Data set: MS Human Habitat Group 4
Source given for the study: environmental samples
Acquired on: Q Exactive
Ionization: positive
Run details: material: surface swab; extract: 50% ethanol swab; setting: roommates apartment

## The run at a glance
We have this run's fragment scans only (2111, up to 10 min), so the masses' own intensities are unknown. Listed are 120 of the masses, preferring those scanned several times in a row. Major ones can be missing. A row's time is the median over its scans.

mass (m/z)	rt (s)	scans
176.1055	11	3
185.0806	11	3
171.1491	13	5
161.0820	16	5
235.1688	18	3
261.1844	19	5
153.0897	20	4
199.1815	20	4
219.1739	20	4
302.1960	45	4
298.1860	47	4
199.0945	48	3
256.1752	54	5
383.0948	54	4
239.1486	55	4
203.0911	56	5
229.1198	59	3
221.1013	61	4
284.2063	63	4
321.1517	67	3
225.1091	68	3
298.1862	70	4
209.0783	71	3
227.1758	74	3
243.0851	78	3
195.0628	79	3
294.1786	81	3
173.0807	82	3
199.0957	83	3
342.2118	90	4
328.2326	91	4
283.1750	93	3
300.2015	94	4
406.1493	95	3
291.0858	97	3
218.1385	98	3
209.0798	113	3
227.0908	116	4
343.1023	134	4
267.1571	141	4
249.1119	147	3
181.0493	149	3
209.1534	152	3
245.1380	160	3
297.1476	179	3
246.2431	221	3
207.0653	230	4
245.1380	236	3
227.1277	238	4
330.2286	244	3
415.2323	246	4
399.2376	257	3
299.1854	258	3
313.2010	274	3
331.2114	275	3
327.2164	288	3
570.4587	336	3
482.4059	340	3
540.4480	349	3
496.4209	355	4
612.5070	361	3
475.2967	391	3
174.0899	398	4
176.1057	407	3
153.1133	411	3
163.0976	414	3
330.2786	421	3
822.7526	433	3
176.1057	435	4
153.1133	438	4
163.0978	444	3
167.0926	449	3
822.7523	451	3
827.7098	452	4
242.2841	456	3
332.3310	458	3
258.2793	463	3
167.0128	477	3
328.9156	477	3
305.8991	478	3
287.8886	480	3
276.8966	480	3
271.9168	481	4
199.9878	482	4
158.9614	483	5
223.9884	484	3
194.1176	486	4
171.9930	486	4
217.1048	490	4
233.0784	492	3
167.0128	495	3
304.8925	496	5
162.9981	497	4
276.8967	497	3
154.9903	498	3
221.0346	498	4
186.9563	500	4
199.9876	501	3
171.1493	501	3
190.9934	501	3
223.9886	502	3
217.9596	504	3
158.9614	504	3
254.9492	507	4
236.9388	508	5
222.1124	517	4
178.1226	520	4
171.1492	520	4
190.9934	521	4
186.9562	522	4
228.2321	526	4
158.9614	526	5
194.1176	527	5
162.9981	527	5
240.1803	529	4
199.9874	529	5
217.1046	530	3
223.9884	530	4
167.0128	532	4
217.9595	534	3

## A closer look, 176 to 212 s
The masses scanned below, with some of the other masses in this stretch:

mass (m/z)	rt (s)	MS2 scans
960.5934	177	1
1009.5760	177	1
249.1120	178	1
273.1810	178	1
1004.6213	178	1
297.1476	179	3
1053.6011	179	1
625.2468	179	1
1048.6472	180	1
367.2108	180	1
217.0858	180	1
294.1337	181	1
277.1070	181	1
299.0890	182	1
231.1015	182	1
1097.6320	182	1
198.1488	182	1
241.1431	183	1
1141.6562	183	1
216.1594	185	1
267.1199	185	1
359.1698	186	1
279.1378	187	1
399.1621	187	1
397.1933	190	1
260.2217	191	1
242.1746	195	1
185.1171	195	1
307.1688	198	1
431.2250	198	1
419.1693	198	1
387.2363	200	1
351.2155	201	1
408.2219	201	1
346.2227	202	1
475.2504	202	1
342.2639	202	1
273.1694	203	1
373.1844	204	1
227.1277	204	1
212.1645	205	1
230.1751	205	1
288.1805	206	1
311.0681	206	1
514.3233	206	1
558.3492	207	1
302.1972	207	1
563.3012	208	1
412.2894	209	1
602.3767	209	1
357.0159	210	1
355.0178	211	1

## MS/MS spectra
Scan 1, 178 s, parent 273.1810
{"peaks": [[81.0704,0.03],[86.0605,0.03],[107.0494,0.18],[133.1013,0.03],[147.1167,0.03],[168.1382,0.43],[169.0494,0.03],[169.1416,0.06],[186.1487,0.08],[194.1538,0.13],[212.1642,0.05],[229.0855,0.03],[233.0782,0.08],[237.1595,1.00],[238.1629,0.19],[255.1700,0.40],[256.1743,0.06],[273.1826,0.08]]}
Best ion formula, uncertain: C13H25N2O4+.
Peaks: 273.1826 = C13H25N2O4+ (precursor); 255.1700 = C13H23N2O3+ loss of H2O; 237.1595 = C13H21N2O2+ loss of 2 H2O; 212.1642 = C12H22NO2+ loss of CH3NO2; 194.1538 = C12H20NO+ loss of CH5NO3; 186.1487 = C10H20NO2+ loss of C3H5NO2; 168.1382 = C10H18NO+ loss of C3H7NO3; 107.0494 = C7H7O+

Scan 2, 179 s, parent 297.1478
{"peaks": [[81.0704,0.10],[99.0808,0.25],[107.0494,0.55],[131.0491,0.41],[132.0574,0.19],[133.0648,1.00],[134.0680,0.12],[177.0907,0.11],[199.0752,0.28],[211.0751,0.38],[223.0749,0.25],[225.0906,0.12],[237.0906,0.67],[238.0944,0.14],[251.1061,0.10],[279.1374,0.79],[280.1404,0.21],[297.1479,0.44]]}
Ion formula C19H21O3+; adduct and structure open.
Peaks: 297.1479 = C19H21O3+ (precursor); 279.1374 = C19H19O2+ loss of H2O; 251.1061 = C17H15O2+ loss of C2H6O; 237.0906 = C16H13O2+ loss of C3H8O; 225.0906 = C15H13O2+ loss of C4H8O; 223.0749 = C15H11O2+ loss of C4H10O; 211.0751 = C14H11O2+ loss of C5H10O; 199.0752 = C13H11O2+ loss of C6H10O; 177.0907 = C11H13O2+ loss of C8H8O; 133.0648 = C9H9O+ loss of C10H12O2; 132.0574 = C9H8O+•; 131.0491 = C9H7O+ loss of C10H14O2; 107.0494 = C7H7O+ loss of C12H14O2; 99.0808 = C6H11O+ loss of C13H10O2; 81.0704 = C6H9+

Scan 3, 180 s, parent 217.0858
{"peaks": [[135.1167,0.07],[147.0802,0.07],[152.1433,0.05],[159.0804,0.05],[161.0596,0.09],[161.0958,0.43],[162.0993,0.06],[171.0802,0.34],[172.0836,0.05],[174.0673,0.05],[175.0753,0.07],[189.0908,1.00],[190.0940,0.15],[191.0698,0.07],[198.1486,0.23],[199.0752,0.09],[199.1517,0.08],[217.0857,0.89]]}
Ion formula C13H13O3+; adduct and structure open.
Peaks: 217.0857 = C13H13O3+ (precursor); 199.0752 = C13H11O2+ loss of H2O; 191.0698 = C11H11O3+ loss of C2H2; 189.0908 = C12H13O2+ loss of CO; 175.0753 = C11H11O2+ loss of C2H2O; 171.0802 = C12H11O+ loss of CH2O2; 161.0958 = C11H13O+ loss of C2O2; 161.0596 = C10H9O2+ loss of C3H4O; 159.0804 = C11H11O+ loss of C2H2O2; 147.0802 = C10H11O+ loss of C3H2O2

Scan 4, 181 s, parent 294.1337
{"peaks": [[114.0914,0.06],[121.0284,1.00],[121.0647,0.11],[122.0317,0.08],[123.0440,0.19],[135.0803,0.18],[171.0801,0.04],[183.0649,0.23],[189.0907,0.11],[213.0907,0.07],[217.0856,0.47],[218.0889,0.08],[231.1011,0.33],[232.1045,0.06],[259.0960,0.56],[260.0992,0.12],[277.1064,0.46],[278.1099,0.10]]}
Ion formula C15H20NO5+; adduct and structure open.
Peaks: 277.1064 = C15H17O5+ loss of NH3; 259.0960 = C15H15O4+ loss of H2O + NH3; 231.1011 = C14H15O3+ loss of CH5NO2; 217.0856 = C13H13O3+ loss of C2H7NO2; 213.0907 = C14H13O2+; 189.0907 = C12H13O2+ loss of C3H7NO3; 183.0649 = C9H11O4+ loss of C6H9NO; 171.0801 = C12H11O+ loss of C3H9NO4; 135.0803 = C9H11O+ loss of C6H9NO4; 123.0440 = C7H7O2+ loss of C8H13NO3; 121.0647 = C8H9O+ loss of C7H11NO4; 121.0284 = C7H5O2+ loss of C8H15NO3

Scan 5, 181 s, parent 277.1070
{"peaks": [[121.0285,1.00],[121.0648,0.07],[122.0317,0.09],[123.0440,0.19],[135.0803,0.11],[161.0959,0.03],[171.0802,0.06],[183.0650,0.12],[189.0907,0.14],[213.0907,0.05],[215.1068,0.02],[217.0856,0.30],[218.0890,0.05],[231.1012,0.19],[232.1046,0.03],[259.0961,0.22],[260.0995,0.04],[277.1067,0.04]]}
Ion formula C15H17O5+; adduct and structure open.
Peaks: 277.1067 = C15H17O5+ (precursor); 259.0961 = C15H15O4+ loss of H2O; 231.1012 = C14H15O3+ loss of CH2O2; 217.0856 = C13H13O3+ loss of C2H4O2; 213.0907 = C14H13O2+ loss of CH2O2 + H2O; 189.0907 = C12H13O2+ loss of C3H4O3; 183.0650 = C9H11O4+ loss of C6H6O; 171.0802 = C12H11O+ loss of C3H6O4; 135.0803 = C9H11O+ loss of C6H6O4; 123.0440 = C7H7O2+ loss of C8H10O3; 121.0648 = C8H9O+ loss of C7H8O4; 121.0285 = C7H5O2+ loss of C8H12O3

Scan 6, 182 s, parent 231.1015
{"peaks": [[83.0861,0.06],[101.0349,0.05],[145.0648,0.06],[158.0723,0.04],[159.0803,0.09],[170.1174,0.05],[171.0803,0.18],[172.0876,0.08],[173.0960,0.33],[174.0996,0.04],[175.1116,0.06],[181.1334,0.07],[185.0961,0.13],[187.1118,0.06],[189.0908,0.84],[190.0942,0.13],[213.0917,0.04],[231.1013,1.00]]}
Ion formula C14H15O3+; adduct and structure open.
Peaks: 231.1013 = C14H15O3+ (precursor); 213.0917 = C14H13O2+ loss of H2O; 189.0908 = C12H13O2+ loss of C2H2O; 187.1118 = C13H15O+ loss of CO2; 185.0961 = C13H13O+ loss of CH2O2; 175.1116 = C12H15O+ loss of C2O2; 173.0960 = C12H13O+ loss of C2H2O2; 171.0803 = C12H11O+ loss of C2H4O2; 159.0803 = C11H11O+ loss of C3H4O2; 145.0648 = C10H9O+ loss of C4H6O2; 83.0861 = C6H11+ loss of C8H4O3

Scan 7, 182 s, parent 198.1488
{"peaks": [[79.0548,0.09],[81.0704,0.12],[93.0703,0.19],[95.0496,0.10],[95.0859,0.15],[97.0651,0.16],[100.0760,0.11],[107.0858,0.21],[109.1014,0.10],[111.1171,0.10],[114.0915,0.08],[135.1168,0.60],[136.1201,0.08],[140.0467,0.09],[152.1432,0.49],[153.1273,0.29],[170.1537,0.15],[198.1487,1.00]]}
Ion formula C11H20NO2+; adduct and structure open.
Peaks: 198.1487 = C11H20NO2+ (precursor); 170.1537 = C10H20NO+ loss of CO; 153.1273 = C10H17O+ loss of CH3NO; 152.1432 = C10H18N+ loss of CH2O2; 135.1168 = C10H15+ loss of CH5NO2; 114.0915 = C6H12NO+ loss of C5H8O; 111.1171 = C8H15+ loss of C3H5NO2; 109.1014 = C8H13+ loss of C3H7NO2; 107.0858 = C8H11+ loss of C3H9NO2; 100.0760 = C5H10NO+ loss of C6H10O; 97.0651 = C6H9O+ loss of C5H11NO; 95.0859 = C7H11+ loss of C4H9NO2; 95.0496 = C6H7O+ loss of C5H13NO; 93.0703 = C7H9+ loss of C4H11NO2; 81.0704 = C6H9+ loss of C5H11NO2; 79.0548 = C6H7+ loss of C5H13NO2

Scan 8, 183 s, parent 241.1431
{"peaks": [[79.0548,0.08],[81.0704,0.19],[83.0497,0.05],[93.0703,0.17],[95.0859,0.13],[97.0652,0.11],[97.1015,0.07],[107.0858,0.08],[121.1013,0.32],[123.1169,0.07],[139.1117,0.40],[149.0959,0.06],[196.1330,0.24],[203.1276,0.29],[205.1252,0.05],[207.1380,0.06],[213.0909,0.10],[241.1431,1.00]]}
Ion formula C13H21O4+; adduct and structure open.
Peaks: 241.1431 = C13H21O4+ (precursor); 203.1276 = C10H19O4+ loss of C3H2; 149.0959 = C10H13O+ loss of C3H8O3; 139.1117 = C9H15O+ loss of C4H6O3; 123.1169 = C9H15+ loss of C4H6O4; 121.1013 = C9H13+ loss of C4H8O4; 107.0858 = C8H11+ loss of C5H10O4; 97.1015 = C7H13+ loss of C6H8O4; 97.0652 = C6H9O+ loss of C7H12O3; 95.0859 = C7H11+ loss of C6H10O4; 93.0703 = C7H9+ loss of C6H12O4; 83.0497 = C5H7O+ loss of C8H14O3; 81.0704 = C6H9+ loss of C7H12O4; 79.0548 = C6H7+ loss of C7H14O4

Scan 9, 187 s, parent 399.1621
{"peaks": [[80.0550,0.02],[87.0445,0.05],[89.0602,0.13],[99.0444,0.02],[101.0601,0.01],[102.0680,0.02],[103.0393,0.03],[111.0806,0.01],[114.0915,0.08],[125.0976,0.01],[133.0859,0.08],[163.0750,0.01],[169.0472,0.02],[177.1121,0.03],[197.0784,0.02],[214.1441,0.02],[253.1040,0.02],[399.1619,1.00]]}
Ion C17H28NaO9+, likely [M+Na]+ of C17H28O9; structure open. Another ion of the same compound would help confirm this.
Peaks: 399.1619 = C17H28NaO9+ (precursor); 253.1040 = C11H18NaO5+ loss of C6H10O4; 197.0784 = C8H14NaO4+; 177.1121 = C8H17O4+; 169.0472 = C6H10NaO4+; 163.0750 = C10H11O2+; 111.0806 = C7H11O+; 103.0393 = C4H7O3+; 101.0601 = C5H9O2+; 99.0444 = C5H7O2+; 89.0602 = C4H9O2+; 87.0445 = C4H7O2+

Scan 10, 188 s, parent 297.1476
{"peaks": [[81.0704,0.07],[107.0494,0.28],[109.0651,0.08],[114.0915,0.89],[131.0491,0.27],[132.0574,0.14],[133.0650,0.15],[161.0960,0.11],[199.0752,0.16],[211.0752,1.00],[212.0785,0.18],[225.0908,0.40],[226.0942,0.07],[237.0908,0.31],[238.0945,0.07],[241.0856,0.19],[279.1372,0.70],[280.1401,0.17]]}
Ion C19H21O3+, likely [M+H]+ of C19H20O3; structure open.
Peaks: 279.1372 = C19H19O2+ loss of H2O; 241.0856 = C15H13O3+ loss of C4H8; 237.0908 = C16H13O2+ loss of C3H8O; 225.0908 = C15H13O2+ loss of C4H8O; 211.0752 = C14H11O2+ loss of C5H10O; 199.0752 = C13H11O2+ loss of C6H10O; 161.0960 = C11H13O+ loss of C8H8O2; 133.0650 = C9H9O+ loss of C10H12O2; 132.0574 = C9H8O+•; 131.0491 = C9H7O+ loss of C10H14O2; 109.0651 = C7H9O+ loss of C12H12O2; 107.0494 = C7H7O+ loss of C12H14O2; 81.0704 = C6H9+
Possible structures for C19H20O3 [M+H]+ (probability): Acerogenin L, O=C1CCCCc2ccc(cc2)Oc2cc(ccc2O)CC1 (0.06); Oc1ccc2cc1Oc1ccc(cc1)CCC(O)CCC=C2 (in silico) (0.04); not listed (0.90)

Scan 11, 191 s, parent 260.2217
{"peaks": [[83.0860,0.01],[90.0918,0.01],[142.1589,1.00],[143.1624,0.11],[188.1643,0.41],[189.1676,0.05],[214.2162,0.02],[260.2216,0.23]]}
Ion C14H30NO3+, likely [M+H]+ of C14H29NO3; structure open. Class: Carboxylic acids and derivatives.
Peaks: 260.2216 = C14H30NO3+ (precursor); 188.1643 = C10H22NO2+ loss of C4H8O; 142.1589 = C9H20N+ loss of C5H10O3
Possible structures for C14H29NO3 [M+H]+ (probability): CCCCCCCCC(NC(C)(C)CO)C(=O)O (in silico) (0.11); not listed (0.89)

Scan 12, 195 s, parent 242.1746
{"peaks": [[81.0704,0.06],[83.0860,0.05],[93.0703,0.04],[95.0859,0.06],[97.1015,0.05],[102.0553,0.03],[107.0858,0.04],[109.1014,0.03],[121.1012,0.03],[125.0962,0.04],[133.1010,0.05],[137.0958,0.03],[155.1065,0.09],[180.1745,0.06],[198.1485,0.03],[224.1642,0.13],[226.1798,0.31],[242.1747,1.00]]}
Best ion formula, uncertain: C13H24NO3+.
Peaks: 242.1747 = C13H24NO3+ (precursor); 224.1642 = C13H22NO2+ loss of H2O; 198.1485 = C11H20NO2+ loss of C2H4O; 180.1745 = C12H22N+ loss of CH2O3; 155.1065 = C9H15O2+ loss of C4H9NO; 137.0958 = C9H13O+ loss of C4H11NO2; 125.0962 = C8H13O+ loss of C5H11NO2; 121.1012 = C9H13+ loss of C4H11NO3; 109.1014 = C8H13+ loss of C5H11NO3; 107.0858 = C8H11+ loss of C5H13NO3; 102.0553 = C4H8NO2+ loss of C9H16O; 97.1015 = C7H13+ loss of C6H11NO3; 95.0859 = C7H11+ loss of C6H13NO3; 93.0703 = C7H9+ loss of C6H15NO3; 83.0860 = C6H11+ loss of C7H13NO3; 81.0704 = C6H9+ loss of C7H15NO3

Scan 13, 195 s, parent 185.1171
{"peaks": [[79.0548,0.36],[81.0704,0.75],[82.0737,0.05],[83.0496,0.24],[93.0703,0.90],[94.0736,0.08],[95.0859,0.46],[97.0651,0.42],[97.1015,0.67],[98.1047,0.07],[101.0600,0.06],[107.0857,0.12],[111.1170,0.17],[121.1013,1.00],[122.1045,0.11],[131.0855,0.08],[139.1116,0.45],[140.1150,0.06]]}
Ion C10H17O3+, likely [M+H]+ of C10H16O3; structure open.
Peaks: 139.1116 = C9H15O+ loss of CH2O2; 131.0855 = C10H11+ loss of 3 H2O; 121.1013 = C9H13+ loss of CH2O2 + H2O; 111.1170 = C8H15+ loss of C2H2O3; 107.0857 = C8H11+ loss of C2H6O3; 101.0600 = C5H9O2+ loss of C5H8O; 97.1015 = C7H13+ loss of C3H4O3; 97.0651 = C6H9O+ loss of C4H8O2; 95.0859 = C7H11+ loss of C3H6O3; 93.0703 = C7H9+ loss of C3H8O3; 83.0496 = C5H7O+ loss of C5H10O2; 81.0704 = C6H9+ loss of C4H8O3; 79.0548 = C6H7+ loss of C4H10O3

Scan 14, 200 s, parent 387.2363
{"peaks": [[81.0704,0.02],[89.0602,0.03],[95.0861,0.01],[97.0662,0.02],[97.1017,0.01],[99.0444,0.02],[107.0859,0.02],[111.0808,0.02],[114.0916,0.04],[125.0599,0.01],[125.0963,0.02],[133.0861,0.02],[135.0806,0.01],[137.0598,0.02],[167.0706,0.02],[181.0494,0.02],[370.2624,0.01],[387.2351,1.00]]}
Fragments with one fitting formula: 135.0806 C9H11O+, 125.0963 C8H13O+, 125.0599 C7H9O2+, 114.0916 C6H12NO+, 111.0808 C7H11O+, 107.0859 C8H11+, 99.0444 C5H7O2+, 97.1017 C7H13+, 95.0861 C7H11+, 89.0602 C4H9O2+, 81.0704 C6H9+.

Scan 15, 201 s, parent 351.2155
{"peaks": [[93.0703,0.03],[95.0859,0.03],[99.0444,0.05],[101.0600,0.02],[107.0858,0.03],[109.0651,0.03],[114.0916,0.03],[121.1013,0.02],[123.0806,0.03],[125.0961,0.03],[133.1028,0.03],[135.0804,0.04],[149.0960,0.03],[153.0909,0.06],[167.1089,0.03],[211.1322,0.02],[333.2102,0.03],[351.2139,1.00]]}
Fragments with one fitting formula: 125.0961 C8H13O+, 123.0806 C8H11O+, 121.1013 C9H13+, 114.0916 C6H12NO+, 109.0651 C7H9O+, 107.0858 C8H11+, 101.0600 C5H9O2+, 99.0444 C5H7O2+, 95.0859 C7H11+, 93.0703 C7H9+.

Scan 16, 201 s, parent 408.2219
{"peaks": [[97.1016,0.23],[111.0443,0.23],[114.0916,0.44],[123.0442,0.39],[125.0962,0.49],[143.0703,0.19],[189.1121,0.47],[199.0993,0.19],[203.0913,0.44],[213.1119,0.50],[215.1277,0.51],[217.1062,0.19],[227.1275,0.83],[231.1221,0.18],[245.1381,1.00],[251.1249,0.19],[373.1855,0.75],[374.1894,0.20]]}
Ion formula C18H34NO9+; adduct and structure open.
Peaks: 373.1855 = C18H29O8+ loss of H2O + NH3; 245.1381 = C12H21O5+ loss of C6H13NO4; 231.1221 = C11H19O5+ loss of C7H15NO4; 227.1275 = C12H19O4+ loss of C6H15NO5; 215.1277 = C11H19O4+ loss of C7H15NO5; 213.1119 = C11H17O4+ loss of C7H17NO5; 203.0913 = C9H15O5+; 199.0993 = C13H13NO+•; 189.1121 = C9H17O4+; 143.0703 = C7H11O3+; 125.0962 = C8H13O+; 123.0442 = C7H7O2+; 111.0443 = C6H7O2+; 97.1016 = C7H13+

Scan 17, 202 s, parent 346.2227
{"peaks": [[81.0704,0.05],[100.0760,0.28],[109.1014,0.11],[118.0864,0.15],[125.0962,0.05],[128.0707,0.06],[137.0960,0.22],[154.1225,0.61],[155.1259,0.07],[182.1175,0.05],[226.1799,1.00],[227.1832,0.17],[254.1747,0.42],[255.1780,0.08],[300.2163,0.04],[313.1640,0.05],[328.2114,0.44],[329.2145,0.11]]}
Best ion formula, uncertain: C17H32NO6+. A better scan would help confirm this.
Peaks: 328.2114 = C17H30NO5+ loss of H2O; 300.2163 = C16H30NO4+ loss of CH2O2; 254.1747 = C14H24NO3+ loss of C3H8O3; 226.1799 = C13H24NO2+ loss of C4H8O4; 182.1175 = C10H16NO2+ loss of C7H16O4; 154.1225 = C9H16NO+ loss of C8H16O5; 137.0960 = C9H13O+; 128.0707 = C6H10NO2+; 125.0962 = C8H13O+; 118.0864 = C5H12NO2+; 109.1014 = C8H13+; 100.0760 = C5H10NO+; 81.0704 = C6H9+

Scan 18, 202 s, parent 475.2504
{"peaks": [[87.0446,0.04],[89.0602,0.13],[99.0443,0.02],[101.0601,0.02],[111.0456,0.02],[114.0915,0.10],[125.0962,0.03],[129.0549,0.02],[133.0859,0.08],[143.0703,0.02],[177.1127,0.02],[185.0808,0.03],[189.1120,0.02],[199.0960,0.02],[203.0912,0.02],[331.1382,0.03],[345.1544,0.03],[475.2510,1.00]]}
Best ion formula, uncertain: C21H40NaO10+. Another ion of the same compound would help confirm this.
Peaks: 475.2510 = C21H40NaO10+ (precursor); 331.1382 = C13H24NaO8+ loss of C8H16O2; 203.0912 = C9H15O5+; 199.0960 = C10H15O4+; 189.1120 = C9H17O4+; 185.0808 = C9H13O4+; 177.1127 = C8H17O4+; 143.0703 = C7H11O3+; 129.0549 = C6H9O3+; 125.0962 = C8H13O+; 101.0601 = C5H9O2+; 99.0443 = C5H7O2+; 89.0602 = C4H9O2+; 87.0446 = C4H7O2+

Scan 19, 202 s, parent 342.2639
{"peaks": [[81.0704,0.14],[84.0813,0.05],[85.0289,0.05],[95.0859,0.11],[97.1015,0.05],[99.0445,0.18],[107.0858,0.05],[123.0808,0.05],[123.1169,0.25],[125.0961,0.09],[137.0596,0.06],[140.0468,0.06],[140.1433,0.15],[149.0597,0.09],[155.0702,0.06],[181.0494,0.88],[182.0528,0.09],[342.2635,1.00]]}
Best ion formula, uncertain: C19H36NO4+.
Peaks: 342.2635 = C19H36NO4+ (precursor); 155.0702 = C8H11O3+ loss of C11H25NO; 149.0597 = C9H9O2+; 140.1433 = C9H18N+; 137.0596 = C8H9O2+; 125.0961 = C8H13O+; 123.1169 = C9H15+; 123.0808 = C8H11O+; 107.0858 = C8H11+; 99.0445 = C5H7O2+; 97.1015 = C7H13+; 95.0859 = C7H11+; 85.0289 = C4H5O2+; 84.0813 = C5H10N+; 81.0704 = C6H9+

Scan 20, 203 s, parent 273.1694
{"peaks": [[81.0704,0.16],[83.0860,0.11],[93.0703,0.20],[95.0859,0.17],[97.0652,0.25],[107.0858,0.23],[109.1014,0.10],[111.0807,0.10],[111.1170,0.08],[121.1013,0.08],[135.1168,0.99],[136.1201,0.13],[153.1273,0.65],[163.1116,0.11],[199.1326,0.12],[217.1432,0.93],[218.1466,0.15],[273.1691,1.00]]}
Ion C14H25O5+, likely [M+H]+ of C14H24O5; structure open.
Peaks: 273.1691 = C14H25O5+ (precursor); 217.1432 = C11H21O4+ loss of C3H4O; 199.1326 = C11H19O3+ loss of C3H6O2; 163.1116 = C11H15O+; 153.1273 = C10H17O+ loss of C4H8O4; 135.1168 = C10H15+ loss of C4H10O5; 121.1013 = C9H13+ loss of C5H12O5; 111.1170 = C8H15+ loss of C6H10O5; 111.0807 = C7H11O+ loss of C7H14O4; 109.1014 = C8H13+ loss of C6H12O5; 107.0858 = C8H11+ loss of C6H14O5; 97.0652 = C6H9O+ loss of C8H16O4; 95.0859 = C7H11+ loss of C7H14O5; 93.0703 = C7H9+ loss of C7H16O5; 83.0860 = C6H11+ loss of C8H14O5; 81.0704 = C6H9+ loss of C8H16O5

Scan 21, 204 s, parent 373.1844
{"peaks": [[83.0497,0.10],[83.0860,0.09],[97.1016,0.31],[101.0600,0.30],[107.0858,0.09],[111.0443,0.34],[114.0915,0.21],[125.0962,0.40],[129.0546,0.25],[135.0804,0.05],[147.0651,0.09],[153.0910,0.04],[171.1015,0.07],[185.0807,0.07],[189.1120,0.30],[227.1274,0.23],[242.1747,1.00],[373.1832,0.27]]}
Neutral losses: C6H10O4 to 227.1274. Fragments with one fitting formula: 129.0546 C6H9O3+, 125.0962 C8H13O+, 114.0915 C6H12NO+, 111.0443 C6H7O2+, 107.0858 C8H11+, 101.0600 C5H9O2+, 97.1016 C7H13+, 83.0860 C6H11+, 83.0497 C5H7O+.

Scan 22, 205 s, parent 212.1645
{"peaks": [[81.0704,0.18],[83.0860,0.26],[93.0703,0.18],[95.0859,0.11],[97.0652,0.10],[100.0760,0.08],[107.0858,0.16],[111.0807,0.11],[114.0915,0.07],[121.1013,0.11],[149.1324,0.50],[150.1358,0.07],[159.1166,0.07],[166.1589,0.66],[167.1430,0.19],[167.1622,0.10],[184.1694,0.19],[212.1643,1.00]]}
Ion formula C12H22NO2+; adduct and structure open.
Peaks: 212.1643 = C12H22NO2+ (precursor); 184.1694 = C11H22NO+ loss of CO; 167.1430 = C11H19O+ loss of CH3NO; 166.1589 = C11H20N+ loss of CH2O2; 159.1166 = C12H15+ loss of 2 H2O + NH3; 149.1324 = C11H17+ loss of CH5NO2; 121.1013 = C9H13+ loss of C3H9NO2; 114.0915 = C6H12NO+ loss of C6H10O; 111.0807 = C7H11O+ loss of C5H11NO; 107.0858 = C8H11+ loss of C4H11NO2; 100.0760 = C5H10NO+ loss of C7H12O; 97.0652 = C6H9O+ loss of C6H13NO; 95.0859 = C7H11+ loss of C5H11NO2; 93.0703 = C7H9+ loss of C5H13NO2; 83.0860 = C6H11+ loss of C6H11NO2; 81.0704 = C6H9+ loss of C6H13NO2

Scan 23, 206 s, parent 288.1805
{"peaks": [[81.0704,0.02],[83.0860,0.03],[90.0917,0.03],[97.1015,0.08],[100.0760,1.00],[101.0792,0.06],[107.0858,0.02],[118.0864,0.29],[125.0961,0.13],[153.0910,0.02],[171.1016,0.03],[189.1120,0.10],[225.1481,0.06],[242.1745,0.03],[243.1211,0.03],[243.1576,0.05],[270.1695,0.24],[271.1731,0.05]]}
Ion C14H26NO5+, likely [M+H]+ of C14H25NO5; structure open.
Peaks: 270.1695 = C14H24NO4+ loss of H2O; 225.1481 = C13H21O3+ loss of CH5NO2; 189.1120 = C9H17O4+ loss of C5H9NO; 125.0961 = C8H13O+ loss of C6H13NO4; 118.0864 = C5H12NO2+ loss of C9H14O3; 100.0760 = C5H10NO+ loss of C9H16O4; 97.1015 = C7H13+ loss of C7H13NO5

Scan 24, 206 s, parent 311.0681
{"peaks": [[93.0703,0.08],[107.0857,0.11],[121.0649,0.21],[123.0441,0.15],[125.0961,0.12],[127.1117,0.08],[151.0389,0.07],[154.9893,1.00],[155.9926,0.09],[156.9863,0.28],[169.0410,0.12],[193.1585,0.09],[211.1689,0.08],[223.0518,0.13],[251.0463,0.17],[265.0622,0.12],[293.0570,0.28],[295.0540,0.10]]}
Best ion formula, uncertain: C15H16ClO5+.
Peaks: 293.0570 = C15H14ClO4+ loss of H2O; 265.0622 = C14H14ClO3+ loss of CH2O2; 251.0463 = C13H12ClO3+ loss of C2H4O2; 223.0518 = C12H12ClO2+ loss of C3H4O3; 169.0410 = C9H10ClO+ loss of C6H6O4; 154.9893 = C7H4ClO2+ loss of C8H12O3; 151.0389 = C8H7O3+ loss of C7H9ClO2; 125.0961 = C8H13O+ loss of C7H3ClO4; 123.0441 = C7H7O2+ loss of C8H9ClO3; 121.0649 = C8H9O+ loss of C7H7ClO4; 107.0857 = C8H11+; 93.0703 = C7H9+

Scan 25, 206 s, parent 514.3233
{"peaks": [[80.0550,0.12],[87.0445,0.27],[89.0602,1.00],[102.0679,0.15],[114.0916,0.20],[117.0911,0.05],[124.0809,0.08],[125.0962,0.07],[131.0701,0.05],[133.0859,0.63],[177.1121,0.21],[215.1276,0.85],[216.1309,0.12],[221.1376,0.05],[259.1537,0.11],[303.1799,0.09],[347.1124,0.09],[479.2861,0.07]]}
Ion C23H48NO11+, likely [M+NH4]+ of C23H44O11; structure open.
Peaks: 479.2861 = C23H43O10+ loss of H2O + NH3; 259.1537 = C13H23O5+; 221.1376 = C10H21O5+; 215.1276 = C11H19O4+; 177.1121 = C8H17O4+; 131.0701 = C6H11O3+; 125.0962 = C8H13O+; 117.0911 = C6H13O2+; 89.0602 = C4H9O2+; 87.0445 = C4H7O2+
Possible structures for C23H44O11 [M+NH4]+ (probability): O=C(O)CCCCCCCC(=O)OCCOCCOCCOCCOCCOCCOCCO (in silico) (0.18); not listed (0.82)

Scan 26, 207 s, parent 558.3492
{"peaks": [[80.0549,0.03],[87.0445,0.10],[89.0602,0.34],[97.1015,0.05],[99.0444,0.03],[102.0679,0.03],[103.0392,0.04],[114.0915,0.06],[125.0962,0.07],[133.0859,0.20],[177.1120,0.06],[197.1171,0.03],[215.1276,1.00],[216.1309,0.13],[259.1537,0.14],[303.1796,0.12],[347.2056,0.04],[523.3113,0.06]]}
Ion C25H52NO12+, likely [M+NH4]+ of C25H48O12; structure open.
Peaks: 523.3113 = C25H47O11+ loss of H2O + NH3; 303.1796 = C15H27O6+; 259.1537 = C13H23O5+; 215.1276 = C11H19O4+; 177.1120 = C8H17O4+; 125.0962 = C8H13O+; 97.1015 = C7H13+; 89.0602 = C4H9O2+; 87.0445 = C4H7O2+
Possible structures for C25H48O12 [M+NH4]+ (probability): O=C(O)CCCCCCCC(=O)OCCOCCOCCOCCOCCOCCOCCOCCO (in silico) (0.13); O=C(CCCCCCCC(=O)OCCOCCOCCOCCO)OCCOCCOCCOCCO (in silico) (0.09); not listed (0.78)

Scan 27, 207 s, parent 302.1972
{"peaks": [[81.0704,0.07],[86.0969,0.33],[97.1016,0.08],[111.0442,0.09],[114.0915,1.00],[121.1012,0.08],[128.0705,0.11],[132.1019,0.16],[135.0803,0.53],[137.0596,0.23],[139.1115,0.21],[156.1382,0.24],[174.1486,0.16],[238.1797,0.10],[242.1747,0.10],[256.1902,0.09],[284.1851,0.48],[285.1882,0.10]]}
Ion C15H28NO5+, likely [M+H]+ of C15H27NO5; structure open.
Peaks: 284.1851 = C15H26NO4+ loss of H2O; 256.1902 = C14H26NO3+ loss of CH2O2; 242.1747 = C13H24NO3+ loss of C2H4O2; 238.1797 = C14H24NO2+ loss of CH2O2 + H2O; 174.1486 = C9H20NO2+ loss of C6H8O3; 156.1382 = C9H18NO+ loss of C6H10O4; 139.1115 = C9H15O+ loss of C6H13NO4; 137.0596 = C8H9O2+; 135.0803 = C9H11O+; 132.1019 = C6H14NO2+ loss of C9H14O3; 128.0705 = C6H10NO2+ loss of C9H18O3; 121.1012 = C9H13+ loss of C6H15NO5; 114.0915 = C6H12NO+ loss of C9H16O4; 111.0442 = C6H7O2+ loss of C9H21NO3; 97.1016 = C7H13+; 86.0969 = C5H12N+; 81.0704 = C6H9+

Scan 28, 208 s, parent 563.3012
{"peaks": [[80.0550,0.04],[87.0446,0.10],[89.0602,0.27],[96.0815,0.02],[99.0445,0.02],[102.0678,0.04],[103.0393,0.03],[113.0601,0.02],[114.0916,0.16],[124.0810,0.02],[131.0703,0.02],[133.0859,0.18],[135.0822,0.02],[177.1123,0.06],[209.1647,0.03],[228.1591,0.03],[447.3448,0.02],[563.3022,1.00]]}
Best ion formula, uncertain: C25H48NaO12+. Another ion of the same compound would help confirm this.
Peaks: 563.3022 = C25H48NaO12+ (precursor); 177.1123 = C8H17O4+; 131.0703 = C6H11O3+; 113.0601 = C6H9O2+; 103.0393 = C4H7O3+; 99.0445 = C5H7O2+; 89.0602 = C4H9O2+; 87.0446 = C4H7O2+

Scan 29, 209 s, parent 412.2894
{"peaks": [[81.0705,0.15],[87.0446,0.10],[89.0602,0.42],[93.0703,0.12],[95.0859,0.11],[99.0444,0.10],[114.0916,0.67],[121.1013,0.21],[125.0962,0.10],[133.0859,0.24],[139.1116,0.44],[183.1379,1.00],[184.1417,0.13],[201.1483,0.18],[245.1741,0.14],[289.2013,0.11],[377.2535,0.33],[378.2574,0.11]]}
Best ion formula, uncertain: C19H42NO8+.
Peaks: 377.2535 = C19H37O7+ loss of H2O + NH3; 201.1483 = C11H21O3+; 183.1379 = C11H19O2+; 139.1116 = C9H15O+; 125.0962 = C8H13O+; 121.1013 = C9H13+; 99.0444 = C5H7O2+; 95.0859 = C7H11+; 93.0703 = C7H9+; 89.0602 = C4H9O2+; 87.0446 = C4H7O2+; 81.0705 = C6H9+

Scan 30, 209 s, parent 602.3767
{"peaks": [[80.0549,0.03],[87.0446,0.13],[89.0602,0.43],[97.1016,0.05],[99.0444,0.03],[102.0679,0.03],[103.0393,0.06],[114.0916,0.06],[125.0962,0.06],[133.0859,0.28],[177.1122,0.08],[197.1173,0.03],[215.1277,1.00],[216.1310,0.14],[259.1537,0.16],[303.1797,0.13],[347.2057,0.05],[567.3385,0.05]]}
Ion C27H56NO13+, likely [M+NH4]+ of C27H52O13; structure open.
Peaks: 567.3385 = C27H51O12+ loss of H2O + NH3; 303.1797 = C15H27O6+; 259.1537 = C13H23O5+; 215.1277 = C11H19O4+; 177.1122 = C8H17O4+; 125.0962 = C8H13O+; 103.0393 = C4H7O3+; 97.1016 = C7H13+; 89.0602 = C4H9O2+; 87.0446 = C4H7O2+
Possible structures for C27H52O13 [M+NH4]+ (probability): O=C(O)CCCCCCCC(=O)OCCOCCOCCOCCOCCOCCOCCOCCOCCO (in silico) (0.15); O=C(CCCCCCCC(=O)OCCOCCOCCOCCOCCO)OCCOCCOCCOCCO (in silico) (0.07); not listed (0.78)

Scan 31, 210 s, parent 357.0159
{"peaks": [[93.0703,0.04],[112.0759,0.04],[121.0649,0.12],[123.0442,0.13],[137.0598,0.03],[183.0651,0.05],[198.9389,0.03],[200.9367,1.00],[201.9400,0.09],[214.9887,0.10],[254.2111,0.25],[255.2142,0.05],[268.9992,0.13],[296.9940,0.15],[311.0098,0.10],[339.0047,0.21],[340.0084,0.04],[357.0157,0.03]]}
Fragments with one fitting formula: 123.0442 C7H7O2+, 121.0649 C8H9O+.

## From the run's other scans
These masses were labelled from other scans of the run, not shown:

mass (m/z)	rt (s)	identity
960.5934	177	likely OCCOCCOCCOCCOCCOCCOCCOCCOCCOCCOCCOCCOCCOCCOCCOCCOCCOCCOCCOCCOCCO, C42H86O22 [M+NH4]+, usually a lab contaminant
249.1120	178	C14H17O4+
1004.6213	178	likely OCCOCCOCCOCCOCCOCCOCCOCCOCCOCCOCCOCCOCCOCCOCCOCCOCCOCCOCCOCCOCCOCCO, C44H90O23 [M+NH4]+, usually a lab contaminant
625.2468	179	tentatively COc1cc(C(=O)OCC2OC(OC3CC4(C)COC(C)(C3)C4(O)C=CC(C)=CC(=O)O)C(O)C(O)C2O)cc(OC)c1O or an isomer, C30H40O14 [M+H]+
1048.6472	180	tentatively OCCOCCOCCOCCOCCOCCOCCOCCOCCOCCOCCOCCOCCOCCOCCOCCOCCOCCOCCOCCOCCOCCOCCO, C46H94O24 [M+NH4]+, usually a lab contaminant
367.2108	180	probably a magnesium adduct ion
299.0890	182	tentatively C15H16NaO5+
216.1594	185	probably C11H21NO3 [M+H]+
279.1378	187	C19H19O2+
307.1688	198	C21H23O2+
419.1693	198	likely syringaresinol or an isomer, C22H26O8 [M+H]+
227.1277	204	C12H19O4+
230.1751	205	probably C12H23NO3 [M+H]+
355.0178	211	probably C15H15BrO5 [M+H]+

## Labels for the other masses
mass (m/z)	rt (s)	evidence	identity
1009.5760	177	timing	probably [M+Na]+ of the molecule that gives 1004.6213 (C44H90O23), usually a lab contaminant
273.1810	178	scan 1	tentatively C13H25N2O4+
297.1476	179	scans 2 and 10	probably C19H20O3 [M+H]+
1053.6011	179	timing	probably [M+Na]+ of the molecule that gives 1048.6472 (C46H94O24), usually a lab contaminant
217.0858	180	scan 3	C13H13O3+
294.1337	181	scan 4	C15H20NO5+
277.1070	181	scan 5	C15H17O5+
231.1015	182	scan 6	C14H15O3+
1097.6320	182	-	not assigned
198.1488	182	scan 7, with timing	probably [M+H-H2O]+ of the molecule that gives 216.1594 (C11H21NO3)
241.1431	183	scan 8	C13H21O4+
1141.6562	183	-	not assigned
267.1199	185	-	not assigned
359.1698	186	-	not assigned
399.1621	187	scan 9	probably C17H28O9 [M+Na]+
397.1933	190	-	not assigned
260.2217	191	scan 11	probably C14H29NO3 [M+H]+
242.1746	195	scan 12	tentatively C13H24NO3+
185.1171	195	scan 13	probably C10H16O3 [M+H]+
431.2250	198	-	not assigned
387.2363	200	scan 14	not assigned
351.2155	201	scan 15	not assigned
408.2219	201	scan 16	C18H34NO9+
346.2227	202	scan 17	tentatively C17H32NO6+
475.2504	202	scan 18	tentatively C21H40NaO10+
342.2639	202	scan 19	tentatively C19H36NO4+
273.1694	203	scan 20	probably C14H24O5 [M+H]+
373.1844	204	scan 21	not assigned
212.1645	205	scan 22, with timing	probably [M+H-H2O]+ of the molecule that gives 230.1751 (C12H23NO3)
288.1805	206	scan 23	probably C14H25NO5 [M+H]+
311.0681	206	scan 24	tentatively C15H16ClO5+
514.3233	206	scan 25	probably C23H44O11 [M+NH4]+
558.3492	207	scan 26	probably C25H48O12 [M+NH4]+
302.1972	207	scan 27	probably C15H27NO5 [M+H]+
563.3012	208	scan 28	tentatively C25H48NaO12+
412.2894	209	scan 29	tentatively C19H42NO8+
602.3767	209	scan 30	probably C27H52O13 [M+NH4]+
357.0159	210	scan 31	not assigned

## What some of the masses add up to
- At 178 s, 2 masses probably come from one molecule, likely OCCOCCOCCOCCOCCOCCOCCOCCOCCOCCOCCOCCOCCOCCOCCOCCOCCOCCOCCOCCOCCOCCO (C44H90O23), usually a lab contaminant: 1004.6213 [M+NH4]+ and 1009.5760 [M+Na]+.
- At 180 s, 2 masses probably come from one molecule, tentatively OCCOCCOCCOCCOCCOCCOCCOCCOCCOCCOCCOCCOCCOCCOCCOCCOCCOCCOCCOCCOCCOCCOCCO (C46H94O24), usually a lab contaminant: 1048.6472 [M+NH4]+ and 1053.6011 [M+Na]+.
- At 185 s, 2 masses probably come from one molecule, C11H21NO3: 216.1594 [M+H]+ and 198.1488 [M+H-H2O]+.
- At 205 s, 2 masses probably come from one molecule, C12H23NO3: 230.1751 [M+H]+ and 212.1645 [M+H-H2O]+.